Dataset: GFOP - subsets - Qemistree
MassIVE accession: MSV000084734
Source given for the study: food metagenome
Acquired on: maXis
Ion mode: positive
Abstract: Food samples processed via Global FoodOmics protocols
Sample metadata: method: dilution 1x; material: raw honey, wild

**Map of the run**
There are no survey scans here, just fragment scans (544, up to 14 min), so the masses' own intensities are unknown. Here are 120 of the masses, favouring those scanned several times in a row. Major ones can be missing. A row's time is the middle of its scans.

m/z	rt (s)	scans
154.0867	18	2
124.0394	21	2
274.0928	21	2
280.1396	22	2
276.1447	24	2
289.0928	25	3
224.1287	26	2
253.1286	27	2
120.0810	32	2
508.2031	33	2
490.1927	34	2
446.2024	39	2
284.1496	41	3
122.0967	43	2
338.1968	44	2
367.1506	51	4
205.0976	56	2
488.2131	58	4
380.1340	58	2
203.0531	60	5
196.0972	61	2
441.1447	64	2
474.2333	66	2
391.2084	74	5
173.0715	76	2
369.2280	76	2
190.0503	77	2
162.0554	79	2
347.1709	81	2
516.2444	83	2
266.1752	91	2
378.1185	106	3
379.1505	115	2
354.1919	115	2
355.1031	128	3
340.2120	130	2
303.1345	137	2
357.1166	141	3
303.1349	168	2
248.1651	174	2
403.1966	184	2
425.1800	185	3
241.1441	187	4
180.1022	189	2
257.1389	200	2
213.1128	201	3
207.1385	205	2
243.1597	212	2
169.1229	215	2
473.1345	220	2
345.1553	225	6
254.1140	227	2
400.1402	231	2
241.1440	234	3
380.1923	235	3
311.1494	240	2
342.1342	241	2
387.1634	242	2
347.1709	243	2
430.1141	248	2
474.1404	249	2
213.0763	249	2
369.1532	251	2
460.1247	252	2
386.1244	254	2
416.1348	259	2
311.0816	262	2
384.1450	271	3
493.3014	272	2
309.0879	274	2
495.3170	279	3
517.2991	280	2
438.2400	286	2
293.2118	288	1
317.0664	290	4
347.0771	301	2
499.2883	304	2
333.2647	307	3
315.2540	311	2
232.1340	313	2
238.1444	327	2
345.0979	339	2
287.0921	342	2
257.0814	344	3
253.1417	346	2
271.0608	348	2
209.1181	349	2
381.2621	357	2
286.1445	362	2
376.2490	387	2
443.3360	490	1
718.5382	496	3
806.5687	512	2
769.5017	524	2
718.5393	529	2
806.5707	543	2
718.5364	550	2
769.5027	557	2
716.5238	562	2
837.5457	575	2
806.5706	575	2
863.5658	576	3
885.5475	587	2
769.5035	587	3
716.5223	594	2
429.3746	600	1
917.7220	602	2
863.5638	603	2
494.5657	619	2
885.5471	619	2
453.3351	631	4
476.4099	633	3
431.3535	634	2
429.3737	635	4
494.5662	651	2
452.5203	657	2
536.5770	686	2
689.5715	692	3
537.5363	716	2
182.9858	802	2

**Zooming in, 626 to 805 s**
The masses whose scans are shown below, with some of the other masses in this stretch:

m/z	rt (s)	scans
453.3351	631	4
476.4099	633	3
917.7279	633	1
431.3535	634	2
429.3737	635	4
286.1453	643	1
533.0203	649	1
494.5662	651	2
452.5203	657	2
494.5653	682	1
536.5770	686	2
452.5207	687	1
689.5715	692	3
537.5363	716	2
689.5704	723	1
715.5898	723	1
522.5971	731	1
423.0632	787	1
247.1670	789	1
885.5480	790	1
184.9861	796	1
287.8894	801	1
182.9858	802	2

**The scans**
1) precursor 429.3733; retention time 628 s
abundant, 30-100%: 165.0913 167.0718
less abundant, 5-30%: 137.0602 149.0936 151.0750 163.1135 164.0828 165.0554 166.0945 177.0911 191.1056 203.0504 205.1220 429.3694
Assigned product ions: 177.0911 C11H13O2+, 165.0913 C10H13O2+. Ion formula probably C29H49O2+. (p = 0.58)

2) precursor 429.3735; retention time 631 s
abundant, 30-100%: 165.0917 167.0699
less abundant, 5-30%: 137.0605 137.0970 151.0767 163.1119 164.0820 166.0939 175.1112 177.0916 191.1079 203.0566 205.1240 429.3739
The ion is C29H49O2+. (p = 0.94) Class: Prenol lipids. A better scan would help confirm this.

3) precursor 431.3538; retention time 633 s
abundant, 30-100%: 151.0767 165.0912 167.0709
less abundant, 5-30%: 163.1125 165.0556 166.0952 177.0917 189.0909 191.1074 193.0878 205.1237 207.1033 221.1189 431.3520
Ion formula probably C28H47O3+. A better scan would help confirm this. (p = 0.70).
Ranked candidates for C28H46O3 [M+H]+:
CC1=C(C)C2=C(CCC(C)(CCCC(C)CCCC(C)CCCC(C)C)O2)C(=O)C1=O: 7%
CC(=CCC1=C(O)C(C)=C(C)C(=O)C1=O)CCCC(C)CCCC(C)CCCC(C)C: 4%
Cc1c(O)cc2c(c1C)OC(C)(CCCC(C)CCCC(C)CCCC(C)C)CC2=O: 3%
none of these: 86%

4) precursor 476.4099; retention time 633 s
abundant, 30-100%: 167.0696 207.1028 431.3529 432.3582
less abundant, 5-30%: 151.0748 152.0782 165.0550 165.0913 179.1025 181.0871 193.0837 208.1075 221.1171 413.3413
Precursor loses C2H7N to 431.3529. No formula scored well. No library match.

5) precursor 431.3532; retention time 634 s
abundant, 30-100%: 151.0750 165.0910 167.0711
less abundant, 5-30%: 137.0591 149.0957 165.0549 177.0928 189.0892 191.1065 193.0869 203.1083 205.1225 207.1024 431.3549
Ion formula probably C28H47O3+. (p = 0.72).
Ranked candidates for C28H46O3 [M+H]+:
CC1=C(C)C2=C(CCC(C)(CCCC(C)CCCC(C)CCCC(C)C)O2)C(=O)C1=O: 11%
CC(=CCC1=C(O)C(C)=C(C)C(=O)C1=O)CCCC(C)CCCC(C)CCCC(C)C: 6%
Cc1c(O)cc2c(c1C)OC(C)(CCCC(C)CCCC(C)CCCC(C)C)CC2=O: 5%
Cc1c(O)cc2c(c1C=O)OC(C)(CCCC(C)CCCC(C)CCCC(C)C)CC2: 3%
none of these: 75%

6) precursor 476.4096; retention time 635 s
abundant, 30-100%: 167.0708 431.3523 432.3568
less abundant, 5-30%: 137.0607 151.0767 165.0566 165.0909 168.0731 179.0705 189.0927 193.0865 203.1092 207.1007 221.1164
Precursor loses C2H7N to 431.3523. Fragments with one fitting formula: 167.0708 C9H11O3+. No formula scored well. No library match.

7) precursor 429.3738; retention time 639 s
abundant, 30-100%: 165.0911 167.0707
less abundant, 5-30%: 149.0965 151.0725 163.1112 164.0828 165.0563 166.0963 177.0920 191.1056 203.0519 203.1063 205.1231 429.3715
The ion is C29H49O2+. (p = 0.94) Class: Prenol lipids. A better scan would help confirm this.

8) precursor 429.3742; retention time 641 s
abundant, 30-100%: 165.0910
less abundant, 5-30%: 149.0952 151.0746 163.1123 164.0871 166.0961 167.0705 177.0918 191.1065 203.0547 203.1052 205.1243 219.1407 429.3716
The ion is C29H49O2+. (p = 0.94) Class: Prenol lipids. A better scan would help confirm this.

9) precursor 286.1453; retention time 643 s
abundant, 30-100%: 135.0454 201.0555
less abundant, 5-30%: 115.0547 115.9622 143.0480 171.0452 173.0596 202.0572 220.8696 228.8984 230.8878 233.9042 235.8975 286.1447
Ion formula probably C17H20NO3+. A better scan would help confirm this. (p = 0.79)

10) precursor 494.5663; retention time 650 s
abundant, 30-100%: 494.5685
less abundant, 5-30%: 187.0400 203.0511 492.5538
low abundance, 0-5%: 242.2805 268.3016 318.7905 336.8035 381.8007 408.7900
Ion formula probably C34H72N+.

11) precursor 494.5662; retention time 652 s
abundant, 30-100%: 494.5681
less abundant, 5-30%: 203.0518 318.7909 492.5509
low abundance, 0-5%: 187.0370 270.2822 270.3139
Ion formula probably C34H72N+. A better scan would help confirm this.

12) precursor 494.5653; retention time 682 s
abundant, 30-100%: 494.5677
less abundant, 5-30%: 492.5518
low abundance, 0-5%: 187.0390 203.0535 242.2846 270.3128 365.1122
The ion is C34H72N+.

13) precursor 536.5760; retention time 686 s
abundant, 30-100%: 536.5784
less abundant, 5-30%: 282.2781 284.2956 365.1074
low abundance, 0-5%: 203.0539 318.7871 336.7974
Ion formula probably C36H74NO+. A better scan would help confirm this.

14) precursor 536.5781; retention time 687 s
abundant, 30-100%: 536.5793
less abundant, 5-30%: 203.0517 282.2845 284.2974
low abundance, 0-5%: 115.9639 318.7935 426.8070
Ion formula probably C36H74NO+. A better scan would help confirm this.

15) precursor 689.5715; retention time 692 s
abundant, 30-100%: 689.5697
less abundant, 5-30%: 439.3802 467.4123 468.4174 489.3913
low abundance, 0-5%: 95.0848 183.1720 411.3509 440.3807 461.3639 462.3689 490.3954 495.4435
The ion is C41H78NaO6+.

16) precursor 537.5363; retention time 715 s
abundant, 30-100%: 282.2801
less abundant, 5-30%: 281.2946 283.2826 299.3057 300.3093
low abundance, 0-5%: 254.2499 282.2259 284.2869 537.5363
Tentatively N-[2-(hexadecanoylamino)ethyl]hexadecanamide, CCCCCCCCCCCCCCCC(=O)NCCNC(=O)CCCCCCCCCCCCCCC or a related isomer (C34H68N2O2, [M+H]+). (p = 0.68) Class: Fatty Acyls.

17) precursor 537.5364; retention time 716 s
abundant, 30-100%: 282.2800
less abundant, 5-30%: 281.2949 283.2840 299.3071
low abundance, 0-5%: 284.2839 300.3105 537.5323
Assigned ions: 299.3071 C18H39N2O+, 282.2800 C18H36NO+, 281.2949 C18H37N2+. Tentatively N-[2-(hexadecanoylamino)ethyl]hexadecanamide, CCCCCCCCCCCCCCCC(=O)NCCNC(=O)CCCCCCCCCCCCCCC or a related isomer (C34H68N2O2, [M+H]+). (p = 0.68) Class: Fatty Acyls.

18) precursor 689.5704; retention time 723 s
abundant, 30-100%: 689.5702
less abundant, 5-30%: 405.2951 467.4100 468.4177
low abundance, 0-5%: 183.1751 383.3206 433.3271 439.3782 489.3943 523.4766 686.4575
Fragment formulas: 467.4100 C29H55O4+, 439.3782 C27H51O4+. C41H78NaO6+; most likely C41H78O6 as [M+Na]+. No structure assigned.

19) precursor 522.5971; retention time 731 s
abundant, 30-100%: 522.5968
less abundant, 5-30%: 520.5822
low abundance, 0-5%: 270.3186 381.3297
Ion formula probably C36H76N+. A better scan would help confirm this.

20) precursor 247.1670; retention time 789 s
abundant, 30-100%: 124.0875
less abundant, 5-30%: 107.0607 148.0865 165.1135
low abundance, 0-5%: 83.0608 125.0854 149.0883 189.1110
Peaks explained: 165.1135 C8H13N4+, 148.0865 C8H10N3+, 124.0875 C6H10N3+, 107.0607 C6H7N2+. Ion formula probably C12H19N6+. (p = 0.74)

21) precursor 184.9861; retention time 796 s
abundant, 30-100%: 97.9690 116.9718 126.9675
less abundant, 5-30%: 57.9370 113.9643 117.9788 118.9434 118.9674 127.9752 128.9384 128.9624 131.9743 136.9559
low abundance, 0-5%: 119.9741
Likely inorganic or metal-containing ion. (p = 0.80)

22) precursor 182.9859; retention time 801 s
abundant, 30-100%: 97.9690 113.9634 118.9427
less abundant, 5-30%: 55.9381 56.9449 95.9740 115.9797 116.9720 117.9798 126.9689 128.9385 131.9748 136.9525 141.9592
Likely inorganic or metal-containing ion. (p = 0.80)

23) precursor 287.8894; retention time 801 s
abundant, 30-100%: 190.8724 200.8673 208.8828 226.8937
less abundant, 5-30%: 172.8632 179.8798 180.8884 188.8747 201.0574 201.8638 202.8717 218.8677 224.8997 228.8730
Likely inorganic or metal-containing ion. (p = 0.80)

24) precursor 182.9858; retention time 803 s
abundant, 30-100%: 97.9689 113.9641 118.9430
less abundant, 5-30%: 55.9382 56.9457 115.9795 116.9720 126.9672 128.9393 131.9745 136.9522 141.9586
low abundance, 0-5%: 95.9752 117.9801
Likely inorganic or metal-containing ion. (p = 0.80)

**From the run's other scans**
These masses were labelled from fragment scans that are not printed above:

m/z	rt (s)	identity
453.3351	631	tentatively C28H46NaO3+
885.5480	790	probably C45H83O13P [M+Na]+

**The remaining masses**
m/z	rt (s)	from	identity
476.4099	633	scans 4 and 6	unknown
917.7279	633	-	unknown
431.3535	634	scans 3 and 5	tentatively C28H47O3+
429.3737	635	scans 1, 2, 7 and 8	tentatively C29H49O2+
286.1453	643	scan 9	tentatively C17H20NO3+
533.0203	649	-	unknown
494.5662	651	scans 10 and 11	tentatively C34H72N+
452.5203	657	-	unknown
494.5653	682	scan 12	probably C34H72N+
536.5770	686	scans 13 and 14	tentatively C36H74NO+
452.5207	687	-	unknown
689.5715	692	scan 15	probably C41H78NaO6+
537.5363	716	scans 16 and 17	tentatively N-[2-(hexadecanoylamino)ethyl]hexadecanamide or an isomer, C34H68N2O2 [M+H]+, usually a lab contaminant
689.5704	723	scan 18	probably C41H78O6 [M+Na]+
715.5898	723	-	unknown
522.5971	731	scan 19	tentatively C36H76N+
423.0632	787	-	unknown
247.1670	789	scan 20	tentatively C12H19N6+
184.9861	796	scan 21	probably an inorganic or metal-containing ion
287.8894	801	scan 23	probably an inorganic or metal-containing ion
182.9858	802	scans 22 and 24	probably an inorganic or metal-containing ion